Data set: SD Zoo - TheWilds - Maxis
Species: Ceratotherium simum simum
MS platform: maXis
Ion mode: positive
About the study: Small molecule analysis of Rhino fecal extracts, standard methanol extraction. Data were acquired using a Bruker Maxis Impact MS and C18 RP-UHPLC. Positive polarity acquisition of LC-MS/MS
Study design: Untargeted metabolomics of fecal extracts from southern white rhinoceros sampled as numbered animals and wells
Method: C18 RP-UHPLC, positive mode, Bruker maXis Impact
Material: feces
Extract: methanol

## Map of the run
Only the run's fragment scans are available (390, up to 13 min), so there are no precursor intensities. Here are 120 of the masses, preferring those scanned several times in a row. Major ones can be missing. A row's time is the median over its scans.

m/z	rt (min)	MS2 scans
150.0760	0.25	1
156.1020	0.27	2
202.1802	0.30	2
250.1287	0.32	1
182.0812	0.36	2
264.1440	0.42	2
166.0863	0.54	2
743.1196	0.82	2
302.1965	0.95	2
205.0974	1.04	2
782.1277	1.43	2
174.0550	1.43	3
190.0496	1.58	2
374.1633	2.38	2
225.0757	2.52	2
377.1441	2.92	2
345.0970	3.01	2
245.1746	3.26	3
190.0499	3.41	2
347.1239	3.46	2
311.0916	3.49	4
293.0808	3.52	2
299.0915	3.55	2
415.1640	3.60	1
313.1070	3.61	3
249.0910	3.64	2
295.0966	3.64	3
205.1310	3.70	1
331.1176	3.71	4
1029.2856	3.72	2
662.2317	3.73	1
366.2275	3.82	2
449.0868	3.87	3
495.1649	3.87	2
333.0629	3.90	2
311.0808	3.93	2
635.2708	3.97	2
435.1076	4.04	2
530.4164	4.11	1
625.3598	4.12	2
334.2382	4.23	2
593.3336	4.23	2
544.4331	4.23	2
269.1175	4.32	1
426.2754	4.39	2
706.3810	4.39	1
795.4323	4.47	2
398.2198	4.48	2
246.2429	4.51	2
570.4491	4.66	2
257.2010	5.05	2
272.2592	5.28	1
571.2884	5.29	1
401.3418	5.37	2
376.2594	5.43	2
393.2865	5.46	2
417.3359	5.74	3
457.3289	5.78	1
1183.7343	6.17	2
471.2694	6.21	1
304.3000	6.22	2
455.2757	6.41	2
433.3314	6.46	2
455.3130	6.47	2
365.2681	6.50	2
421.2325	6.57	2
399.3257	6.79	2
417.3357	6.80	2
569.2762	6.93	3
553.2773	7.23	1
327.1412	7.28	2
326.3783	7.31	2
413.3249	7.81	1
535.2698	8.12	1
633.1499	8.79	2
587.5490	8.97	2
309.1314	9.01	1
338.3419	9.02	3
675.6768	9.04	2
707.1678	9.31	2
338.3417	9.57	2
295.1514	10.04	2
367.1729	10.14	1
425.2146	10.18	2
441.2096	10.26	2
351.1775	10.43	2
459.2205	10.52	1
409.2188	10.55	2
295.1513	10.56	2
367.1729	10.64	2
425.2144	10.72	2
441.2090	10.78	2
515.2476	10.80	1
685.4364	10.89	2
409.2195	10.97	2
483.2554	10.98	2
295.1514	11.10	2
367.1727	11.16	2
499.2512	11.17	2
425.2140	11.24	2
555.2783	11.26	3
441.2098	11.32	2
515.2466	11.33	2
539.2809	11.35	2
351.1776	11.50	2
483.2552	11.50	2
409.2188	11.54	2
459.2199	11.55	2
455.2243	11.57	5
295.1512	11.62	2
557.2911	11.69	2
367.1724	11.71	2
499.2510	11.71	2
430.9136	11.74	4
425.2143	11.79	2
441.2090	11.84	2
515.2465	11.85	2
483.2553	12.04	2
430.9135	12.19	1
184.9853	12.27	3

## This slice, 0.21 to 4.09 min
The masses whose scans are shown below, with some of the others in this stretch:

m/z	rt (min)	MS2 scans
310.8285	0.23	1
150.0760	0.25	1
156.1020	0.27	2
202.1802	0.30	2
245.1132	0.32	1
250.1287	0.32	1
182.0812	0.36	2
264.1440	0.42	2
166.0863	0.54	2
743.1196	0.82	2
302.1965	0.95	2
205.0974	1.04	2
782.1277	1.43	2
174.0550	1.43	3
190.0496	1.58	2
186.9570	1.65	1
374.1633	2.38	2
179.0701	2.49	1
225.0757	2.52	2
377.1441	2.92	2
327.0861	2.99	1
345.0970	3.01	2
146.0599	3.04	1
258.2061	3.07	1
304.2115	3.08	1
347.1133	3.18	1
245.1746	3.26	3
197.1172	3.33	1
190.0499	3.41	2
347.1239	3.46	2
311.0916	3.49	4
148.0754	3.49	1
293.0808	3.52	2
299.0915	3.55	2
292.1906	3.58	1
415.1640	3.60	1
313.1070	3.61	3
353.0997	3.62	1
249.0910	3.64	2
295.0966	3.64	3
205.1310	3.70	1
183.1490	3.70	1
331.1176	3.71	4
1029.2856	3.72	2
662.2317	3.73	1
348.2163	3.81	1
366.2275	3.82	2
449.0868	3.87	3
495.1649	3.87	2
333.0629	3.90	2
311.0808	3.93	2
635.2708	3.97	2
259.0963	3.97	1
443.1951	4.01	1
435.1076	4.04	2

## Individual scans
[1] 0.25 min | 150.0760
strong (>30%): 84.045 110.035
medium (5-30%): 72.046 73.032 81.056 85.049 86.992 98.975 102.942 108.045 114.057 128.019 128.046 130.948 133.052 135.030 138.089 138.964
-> Tentative composition C5H12NO4+.

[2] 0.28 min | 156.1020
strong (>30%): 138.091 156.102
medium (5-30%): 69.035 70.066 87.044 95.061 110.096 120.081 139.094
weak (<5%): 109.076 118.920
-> Ion C8H14NO2+, likely [M+H]+ of C8H13NO2; structure open. (p = 0.99).
Fragment ions:
156.102 precursor
138.091 C8H12NO+ (H2O lost)
120.081 C8H10N+ (2 H2O lost)
110.096 C7H12N+ (CH2O2 lost)
87.044 C4H7O2+ (C4H7N lost)
70.066 C4H8N+ (C4H6O2 lost)
Possible structures for C8H13NO2 [M+H]+ (probability):
Laburninic acid, O=C(O)C1CCN2CCCC12 (0.32)
not listed (0.68)

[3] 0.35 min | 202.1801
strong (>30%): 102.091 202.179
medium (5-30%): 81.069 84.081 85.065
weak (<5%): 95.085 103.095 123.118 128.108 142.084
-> Level 2: 4-Hydroxy-1-(2-hydroxyethyl)-2,2,6,6-tetramethylpiperidine | C11H23NO2 | [M+H]+ | CC1(C)CC(O)CC(C)(C)N1CCO.
Fragment ions:
202.179 precursor
128.108 C7H14NO+ (C4H10O lost)
123.118 C9H15+
102.091 C5H12NO+
95.085 C7H11+
85.065 C5H9O+
84.081 C5H10N+ tetrahydropyridinium (piperidine type)

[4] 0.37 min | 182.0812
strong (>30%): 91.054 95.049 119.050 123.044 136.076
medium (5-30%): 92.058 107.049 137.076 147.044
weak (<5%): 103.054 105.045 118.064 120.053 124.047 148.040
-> Tyrosine, C9H11NO3, [M+H]+, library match (level 2). SMILES NC(Cc1ccc(O)cc1)C(=O)O. Belongs to Organic acids and derivatives / Carboxylic acids and derivatives.
Fragment ions:
147.044 C9H7O2+ (H2O + NH3 lost)
136.076 C8H10NO+ tyrosine immonium
119.050 C8H7O+ (CH5NO2 lost)
107.049 C7H7O+ hydroxybenzyl
103.054 C8H7+ (CH5NO3 lost)
95.049 C6H7O+ (*c1ccc(O)cc1)
91.054 C7H7+ benzyl/tropylium

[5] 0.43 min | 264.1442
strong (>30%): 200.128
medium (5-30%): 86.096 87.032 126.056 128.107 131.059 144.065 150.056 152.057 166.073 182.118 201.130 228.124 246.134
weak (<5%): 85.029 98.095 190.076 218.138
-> Ion C11H22NO6+, likely [M+H]+ of C11H21NO6; structure open. (p = 0.96). Likely class: Carboxylic acids and derivatives.
Fragment ions:
246.134 C11H20NO5+ (H2O lost)
228.124 C11H18NO4+ (2 H2O lost)
200.128 C10H18NO3+ (CH2O2 + H2O lost)
182.118 C10H16NO2+
150.056 C8H8NO2+
144.065 C6H10NO3+
128.107 C7H14NO+
126.056 C6H8NO2+
98.095 C6H12N+
86.096 C5H12N+
Possible structures for C11H21NO6 [M+H]+ (probability):
CC(C)CC(NCC(=O)C(O)C(O)CO)C(=O)O (0.19)
CC(C)CC(NCC1(O)OCC(O)C1O)C(=O)O (in silico) (0.16)
not listed (0.65)

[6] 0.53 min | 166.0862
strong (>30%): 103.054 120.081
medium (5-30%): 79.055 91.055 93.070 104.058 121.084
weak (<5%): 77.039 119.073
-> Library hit: Phenylalanine; C9H11NO2; [M+H]+; NC(Cc1ccccc1)C(=O)O. Compound class: Organic acids and derivatives / Carboxylic acids and derivatives.
Fragment ions:
120.081 C8H10N+ phenylalanine immonium
103.054 C8H7+ (CH5NO2 lost)
93.070 C7H9+ (*Cc1ccccc1)
91.055 C7H7+ benzyl/tropylium
79.055 C6H7+ (*c1ccccc1)

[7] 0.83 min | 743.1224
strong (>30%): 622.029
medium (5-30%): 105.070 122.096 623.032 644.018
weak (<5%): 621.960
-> Formula C37H17F3N8O7 ([M+H]+), rings plus double bonds: 32. No structure assigned.

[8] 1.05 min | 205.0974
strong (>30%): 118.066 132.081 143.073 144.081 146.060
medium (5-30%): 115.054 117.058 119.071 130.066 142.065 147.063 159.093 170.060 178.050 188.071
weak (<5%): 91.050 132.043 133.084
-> Tryptophan, C11H12N2O2, [M+H]+, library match (level 2). SMILES NC(Cc1c[nH]c2ccccc12)C(=O)O. Compound class: Indoles and derivatives.
Fragment ions:
188.071 C11H10NO2+ (NH3 lost)
170.060 C11H8NO+ (H2O + NH3 lost)
159.093 C10H11N2+ tryptophan immonium
146.060 C9H8NO+ (C2H5NO lost)
144.081 C10H10N+ (CH3NO2 lost)
143.073 C10H9N+•
142.065 C10H8N+ (CH5NO2 lost)
132.081 C9H10N+ (*Cc1c[nH]c2ccccc12)
130.066 C9H8N+ indolylmethyl (quinolinium)
118.066 C8H8N+ (*c1c[nH]c2ccccc12)
115.054 C9H7+ (C2H6N2O2 lost)
91.050 C2H7N2O2+

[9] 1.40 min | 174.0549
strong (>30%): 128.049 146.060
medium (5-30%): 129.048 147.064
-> Ion formula C10H8NO2+; adduct and structure open. (p = 1.00). Likely class: Indoles and derivatives.
Fragment ions:
146.060 C9H8NO+ (CO lost)
128.049 C9H6N+ (CH2O2 lost)

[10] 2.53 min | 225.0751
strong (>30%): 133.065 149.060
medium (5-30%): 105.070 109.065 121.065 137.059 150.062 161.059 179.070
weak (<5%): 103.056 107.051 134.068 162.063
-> Ion C11H13O5+, likely [M+H]+ of C11H12O5; structure open. (p = 0.99).
Fragment ions:
179.070 C10H11O3+ (CH2O2 lost)
161.059 C10H9O2+ (CH2O2 + H2O lost)
149.060 C9H9O2+ (C2H4O3 lost)
137.059 C8H9O2+ (C3H4O3 lost)
133.065 C9H9O+ (C2H4O4 lost)
121.065 C8H9O+
109.065 C7H9O+
105.070 C8H9+

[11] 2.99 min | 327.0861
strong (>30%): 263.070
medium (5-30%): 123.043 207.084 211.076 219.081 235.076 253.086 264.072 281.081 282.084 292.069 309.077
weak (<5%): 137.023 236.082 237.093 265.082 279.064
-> Ion C18H15O6+, likely [M+H]+ of C18H14O6; structure open. (p = 0.86).
Fragment ions:
309.077 C18H13O5+ (H2O lost)
281.081 C17H13O4+ (CH2O2 lost)
263.070 C17H11O3+ (CH2O2 + H2O lost)
253.086 C16H13O3+ (C2H2O3 lost)
235.076 C16H11O2+ (C2H4O4 lost)
219.081 C16H11O+
211.076 C14H11O2+

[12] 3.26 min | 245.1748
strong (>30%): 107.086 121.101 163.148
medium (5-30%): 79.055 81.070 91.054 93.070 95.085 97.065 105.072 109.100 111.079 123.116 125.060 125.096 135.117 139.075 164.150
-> Ion C13H25O4+, likely [M+H]+ of C13H24O4; structure open. (p = 0.93).
Fragment ions:
163.148 C12H19+
135.117 C10H15+
125.096 C8H13O+
125.060 C7H9O2+
123.116 C9H15+
121.101 C9H13+
109.100 C8H13+
107.086 C8H11+
97.065 C6H9O+
95.085 C7H11+
93.070 C7H9+
91.054 C7H7+
81.070 C6H9+

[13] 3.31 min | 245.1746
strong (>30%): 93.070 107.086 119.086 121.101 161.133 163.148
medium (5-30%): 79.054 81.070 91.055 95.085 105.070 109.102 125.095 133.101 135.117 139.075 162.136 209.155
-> Ion C13H25O4+, likely [M+H]+ of C13H24O4; structure open. (p = 0.95). Likely class: Prenol lipids.
Fragment ions:
163.148 C12H19+
161.133 C12H17+
135.117 C10H15+
133.101 C10H13+
125.095 C8H13O+
121.101 C9H13+
119.086 C9H11+
107.086 C8H11+
105.070 C8H9+
95.085 C7H11+
93.070 C7H9+
91.055 C7H7+
81.070 C6H9+
79.054 C6H7+

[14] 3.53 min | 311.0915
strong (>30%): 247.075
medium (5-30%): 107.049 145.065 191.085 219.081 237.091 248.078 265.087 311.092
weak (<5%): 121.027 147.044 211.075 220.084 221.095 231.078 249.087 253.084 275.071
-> Ion formula C18H15O5+; adduct and structure open. (p = 1.00).
Fragment ions:
311.092 precursor
275.071 C18H11O3+ (2 H2O lost)
265.087 C17H13O3+ (CH2O2 lost)
247.075 C17H11O2+ (CH2O2 + H2O lost)
237.091 C16H13O2+ (C2H2O3 lost)
221.095 C16H13O+ (C2H2O4 lost)
219.081 C16H11O+ (C2H4O4 lost)
191.085 C15H11+
145.065 C10H9O+
107.049 C7H7O+

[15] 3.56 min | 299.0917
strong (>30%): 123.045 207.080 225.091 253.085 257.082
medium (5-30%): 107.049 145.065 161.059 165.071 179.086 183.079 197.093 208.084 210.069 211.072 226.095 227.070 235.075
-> Ion formula C17H15O5+; adduct and structure open. (p = 1.00).
Fragment ions:
253.085 C16H13O3+ (CH2O2 lost)
235.075 C16H11O2+ (CH2O2 + H2O lost)
227.070 C14H11O3+ (C3H4O2 lost)
225.091 C15H13O2+ (C2H2O3 lost)
207.080 C15H11O+ (C2H4O4 lost)
179.086 C14H11+
161.059 C10H9O2+
145.065 C10H9O+
107.049 C7H7O+

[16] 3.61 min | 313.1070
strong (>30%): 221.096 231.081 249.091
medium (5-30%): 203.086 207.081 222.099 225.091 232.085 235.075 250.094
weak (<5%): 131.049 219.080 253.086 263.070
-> Ion C18H17O5+, likely [M+H]+ of C18H16O5; structure open. (p = 0.97).
Fragment ions:
263.070 C17H11O3+
253.086 C16H13O3+ (C2H4O2 lost)
249.091 C17H13O2+ (CH2O2 + H2O lost)
235.075 C16H11O2+ (C2H6O3 lost)
231.081 C17H11O+
225.091 C15H13O2+ (C3H4O3 lost)
221.096 C16H13O+ (C2H4O4 lost)
207.081 C15H11O+
203.086 C16H11+

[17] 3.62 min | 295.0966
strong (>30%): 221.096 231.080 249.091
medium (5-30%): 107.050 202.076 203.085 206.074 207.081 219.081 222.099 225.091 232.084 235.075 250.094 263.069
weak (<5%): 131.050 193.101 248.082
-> Ion formula C18H15O4+; adduct and structure open. (p = 1.00).
Fragment ions:
249.091 C17H13O2+ (CH2O2 lost)
235.075 C16H11O2+ (C2H4O2 lost)
231.080 C17H11O+ (CH2O2 + H2O lost)
225.091 C15H13O2+ (C3H2O2 lost)
221.096 C16H13O+ (C2H2O3 lost)
219.081 C16H11O+ (C2H4O3 lost)
207.081 C15H11O+ (C3H4O3 lost)
203.085 C16H11+ (C2H4O4 lost)
193.101 C15H13+
131.050 C9H7O+
107.050 C7H7O+

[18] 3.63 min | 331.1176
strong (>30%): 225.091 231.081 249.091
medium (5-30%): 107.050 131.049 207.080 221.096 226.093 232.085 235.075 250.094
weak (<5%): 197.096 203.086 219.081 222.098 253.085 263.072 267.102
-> Ion C18H19O6+, likely [M+H]+ of C18H18O6; structure open. (p = 0.96).
Fragment ions:
249.091 C17H13O2+
235.075 C16H11O2+
231.081 C17H11O+
225.091 C15H13O2+
221.096 C16H13O+
207.080 C15H11O+
197.096 C14H13O+
131.049 C9H7O+
107.050 C7H7O+

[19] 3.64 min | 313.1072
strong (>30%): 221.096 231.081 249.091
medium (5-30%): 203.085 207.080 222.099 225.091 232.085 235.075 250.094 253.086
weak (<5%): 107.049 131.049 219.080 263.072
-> Ion C18H17O5+, likely [M+H]+ of C18H16O5; structure open. (p = 0.97).
Fragment ions:
253.086 C16H13O3+ (C2H4O2 lost)
249.091 C17H13O2+ (CH2O2 + H2O lost)
235.075 C16H11O2+ (C2H6O3 lost)
231.081 C17H11O+
225.091 C15H13O2+ (C3H4O3 lost)
221.096 C16H13O+ (C2H4O4 lost)
219.080 C16H11O+ (C2H6O4 lost)
207.080 C15H11O+
203.085 C16H11+
131.049 C9H7O+

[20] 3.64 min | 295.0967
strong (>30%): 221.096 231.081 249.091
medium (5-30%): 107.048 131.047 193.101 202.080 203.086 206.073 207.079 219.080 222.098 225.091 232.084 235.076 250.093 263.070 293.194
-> Appears at about the same time as scan 18, and the two masses fit one molecule, C18H18O6, as [M+H]+ there and [M+H-2H2O]+ here. That would make the ion C18H15O4+.
Fragment ions:
263.070 C17H11O3+ (CH4O lost)
249.091 C17H13O2+ (CH2O2 lost)
235.076 C16H11O2+ (C2H4O2 lost)
231.081 C17H11O+ (CH2O2 + H2O lost)
225.091 C15H13O2+ (C3H2O2 lost)
221.096 C16H13O+ (C2H2O3 lost)
219.080 C16H11O+ (C2H4O3 lost)
203.086 C16H11+ (C2H4O4 lost)
193.101 C15H13+
107.048 C7H7O+

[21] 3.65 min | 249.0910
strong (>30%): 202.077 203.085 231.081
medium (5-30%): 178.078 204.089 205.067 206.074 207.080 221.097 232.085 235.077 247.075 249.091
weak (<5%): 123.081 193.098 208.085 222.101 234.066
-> Ion formula C17H13O2+; adduct and structure open. (p = 1.00).
Fragment ions:
249.091 precursor
231.081 C17H11O+ (H2O lost)
221.097 C16H13O+ (CO lost)
207.080 C15H11O+ (C2H2O lost)
203.085 C16H11+ (CH2O2 lost)
202.077 C16H10+•

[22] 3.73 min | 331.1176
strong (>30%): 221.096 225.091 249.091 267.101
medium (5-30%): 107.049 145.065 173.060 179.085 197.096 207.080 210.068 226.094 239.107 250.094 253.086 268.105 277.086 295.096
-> Ion C18H19O6+, likely [M+H]+ of C18H18O6; structure open. (p = 1.00).
Fragment ions:
295.096 C18H15O4+ (2 H2O lost)
277.086 C18H13O3+ (3 H2O lost)
267.101 C17H15O3+ (CH2O2 + H2O lost)
253.086 C16H13O3+ (C2H6O3 lost)
249.091 C17H13O2+
239.107 C16H15O2+ (C2H4O4 lost)
225.091 C15H13O2+
221.096 C16H13O+
207.080 C15H11O+
197.096 C14H13O+
179.085 C14H11+
173.060 C11H9O2+
145.065 C10H9O+
107.049 C7H7O+

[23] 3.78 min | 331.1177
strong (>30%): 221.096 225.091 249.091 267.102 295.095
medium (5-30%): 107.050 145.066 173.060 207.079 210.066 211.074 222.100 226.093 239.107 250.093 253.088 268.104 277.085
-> Ion C18H19O6+, likely [M+H]+ of C18H18O6; structure open. (p = 1.00).
Fragment ions:
277.085 C18H13O3+ (3 H2O lost)
267.102 C17H15O3+ (CH2O2 + H2O lost)
249.091 C17H13O2+
239.107 C16H15O2+ (C2H4O4 lost)
225.091 C15H13O2+
221.096 C16H13O+
173.060 C11H9O2+
145.066 C10H9O+
107.050 C7H7O+

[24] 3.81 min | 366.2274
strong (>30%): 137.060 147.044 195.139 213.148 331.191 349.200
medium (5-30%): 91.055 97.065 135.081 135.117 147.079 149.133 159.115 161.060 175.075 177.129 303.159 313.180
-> Ion C20H32NO5+, likely [M+NH4]+ of C20H28O5; structure open. (p = 0.78).
Fragment ions:
349.200 C20H29O5+ (NH3 lost)
331.191 C20H27O4+ (H2O + NH3 lost)
313.180 C20H25O3+ (2 H2O + NH3 lost)
303.159 C18H23O4+
213.148 C12H21O3+
195.139 C12H19O2+
175.075 C11H11O2+
161.060 C10H9O2+
149.133 C11H17+
147.079 C10H11O+
147.044 C9H7O2+
137.060 C8H9O2+
135.117 C10H15+
135.081 C9H11O+
97.065 C6H9O+

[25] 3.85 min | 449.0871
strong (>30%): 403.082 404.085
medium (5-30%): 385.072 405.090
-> Ion C24H17O9+, likely [M+H]+ of C24H16O9; structure open. (p = 0.98).
Fragment ions:
403.082 C23H15O7+ (CH2O2 lost)
385.072 C23H13O6+ (CH2O2 + H2O lost)
Possible structures for C24H16O9 [M+H]+ (probability):
CC(C(=O)O)c1c(O)cc2c(c1C(=O)O)C1(OC(=O)c3ccccc31)c1ccc(O)cc1O2 (0.04)
11-O-Demethyl-6-deoxypradinone I, Cc1cc2c(c(O)c1C(=O)O)-c1c(cc3c(c1O)C(=O)c1cc(O)cc(O)c1C3=O)CC2O (0.04)
CC(C(=O)O)c1ccc2c(c1C(=O)O)C(=O)OC21c2ccc(O)cc2Oc2cc(O)ccc21 (0.04)
not listed (0.88)

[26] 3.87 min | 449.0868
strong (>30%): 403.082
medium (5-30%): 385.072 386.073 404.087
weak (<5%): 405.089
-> Ion C24H17O9+, likely [M+H]+ of C24H16O9; structure open. (p = 0.98).
Fragment ions:
403.082 C23H15O7+ (CH2O2 lost)
385.072 C23H13O6+ (CH2O2 + H2O lost)
Possible structures for C24H16O9 [M+H]+ (probability):
CC(C(=O)O)c1c(O)cc2c(c1C(=O)O)C1(OC(=O)c3ccccc31)c1ccc(O)cc1O2 (0.04)
11-O-Demethyl-6-deoxypradinone I, Cc1cc2c(c(O)c1C(=O)O)-c1c(cc3c(c1O)C(=O)c1cc(O)cc(O)c1C3=O)CC2O (0.04)
CC(C(=O)O)c1ccc2c(c1C(=O)O)C(=O)OC21c2ccc(O)cc2Oc2cc(O)ccc21 (0.04)
not listed (0.88)

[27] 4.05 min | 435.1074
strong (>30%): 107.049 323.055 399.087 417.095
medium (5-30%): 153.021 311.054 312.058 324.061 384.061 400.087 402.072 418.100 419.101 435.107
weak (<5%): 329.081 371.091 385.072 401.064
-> Ion C24H19O8+, likely [M+H]+ of C24H18O8; structure open. (p = 0.93).
Fragment ions:
435.107 precursor
417.095 C24H17O7+ (H2O lost)
402.072 C23H14O7+•
401.064 C23H13O7+
399.087 C24H15O6+ (2 H2O lost)
385.072 C23H13O6+
371.091 C23H15O5+ (CH2O2 + H2O lost)
329.081 C21H13O4+
323.055 C18H11O6+
311.054 C17H11O6+
107.049 C7H7O+

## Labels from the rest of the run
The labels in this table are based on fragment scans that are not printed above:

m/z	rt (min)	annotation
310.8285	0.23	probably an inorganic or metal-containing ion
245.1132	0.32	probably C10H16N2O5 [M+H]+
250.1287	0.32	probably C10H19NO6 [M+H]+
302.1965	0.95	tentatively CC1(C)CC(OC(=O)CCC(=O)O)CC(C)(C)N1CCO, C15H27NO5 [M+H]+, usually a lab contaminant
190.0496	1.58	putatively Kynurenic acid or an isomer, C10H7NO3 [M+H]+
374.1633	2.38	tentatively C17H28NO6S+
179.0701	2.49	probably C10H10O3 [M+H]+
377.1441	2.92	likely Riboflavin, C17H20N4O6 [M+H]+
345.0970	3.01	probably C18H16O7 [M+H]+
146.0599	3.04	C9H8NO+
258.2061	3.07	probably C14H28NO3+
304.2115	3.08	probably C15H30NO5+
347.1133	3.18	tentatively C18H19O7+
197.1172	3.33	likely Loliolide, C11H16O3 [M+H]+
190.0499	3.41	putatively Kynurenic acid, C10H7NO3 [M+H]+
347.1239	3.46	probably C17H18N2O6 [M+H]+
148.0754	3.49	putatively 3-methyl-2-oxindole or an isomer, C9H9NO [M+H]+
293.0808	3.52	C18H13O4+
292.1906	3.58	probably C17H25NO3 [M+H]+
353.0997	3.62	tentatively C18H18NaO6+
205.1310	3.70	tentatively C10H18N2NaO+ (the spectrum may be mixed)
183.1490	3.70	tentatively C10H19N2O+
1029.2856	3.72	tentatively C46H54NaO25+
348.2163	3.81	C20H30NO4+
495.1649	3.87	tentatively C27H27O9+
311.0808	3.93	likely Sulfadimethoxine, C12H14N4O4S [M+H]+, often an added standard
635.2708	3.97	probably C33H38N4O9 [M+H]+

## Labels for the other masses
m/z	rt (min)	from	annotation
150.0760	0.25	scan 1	tentatively C5H12NO4+
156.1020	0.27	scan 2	probably C8H13NO2 [M+H]+
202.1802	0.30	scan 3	putatively 4-Hydroxy-1-(2-hydroxyethyl)-2,2,6,6-tetramethylpiperidine, C11H23NO2 [M+H]+, usually a lab contaminant
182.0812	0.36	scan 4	putatively Tyrosine, C9H11NO3 [M+H]+
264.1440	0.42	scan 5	probably C11H21NO6 [M+H]+
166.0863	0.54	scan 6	putatively Phenylalanine, C9H11NO2 [M+H]+
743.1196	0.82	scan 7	probably C37H17F3N8O7 [M+H]+
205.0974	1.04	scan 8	putatively Tryptophan, C11H12N2O2 [M+H]+
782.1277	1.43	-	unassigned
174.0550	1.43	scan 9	C10H8NO2+
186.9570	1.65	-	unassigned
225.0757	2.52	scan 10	probably C11H12O5 [M+H]+
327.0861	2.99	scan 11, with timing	probably [M+H-H2O]+ of the molecule that gives 345.0970 (C18H16O7)
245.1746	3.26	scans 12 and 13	probably C13H24O4 [M+H]+
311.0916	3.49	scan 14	C18H15O5+
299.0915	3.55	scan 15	C17H15O5+
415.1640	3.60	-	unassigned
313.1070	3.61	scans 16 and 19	probably C18H16O5 [M+H]+
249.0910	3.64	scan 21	C17H13O2+
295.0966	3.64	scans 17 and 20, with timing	probably [M+H-2H2O]+ of the molecule that gives 331.1176 (C18H18O6)
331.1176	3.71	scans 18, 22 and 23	probably C18H18O6 [M+H]+
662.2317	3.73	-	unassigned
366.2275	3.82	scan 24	probably C20H28O5 [M+NH4]+
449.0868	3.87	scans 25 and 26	probably C24H16O9 [M+H]+
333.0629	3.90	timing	probably [M+Na]+ of the molecule that gives 311.0808 (likely Sulfadimethoxine), often an added standard
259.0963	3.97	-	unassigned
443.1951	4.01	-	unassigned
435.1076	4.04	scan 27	probably C24H18O8 [M+H]+

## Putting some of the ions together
- At 3.01 min, 2 masses probably come from one molecule, C18H16O7: 345.0970 [M+H]+ and 327.0861 [M+H-H2O]+.
- At 3.71 min, 2 masses probably come from one molecule, C18H18O6: 331.1176 [M+H]+ and 295.0966 [M+H-2H2O]+.
- At 3.93 min, 2 masses probably come from one molecule, likely Sulfadimethoxine (C12H14N4O4S), often an added standard: 311.0808 [M+H]+ and 333.0629 [M+Na]+.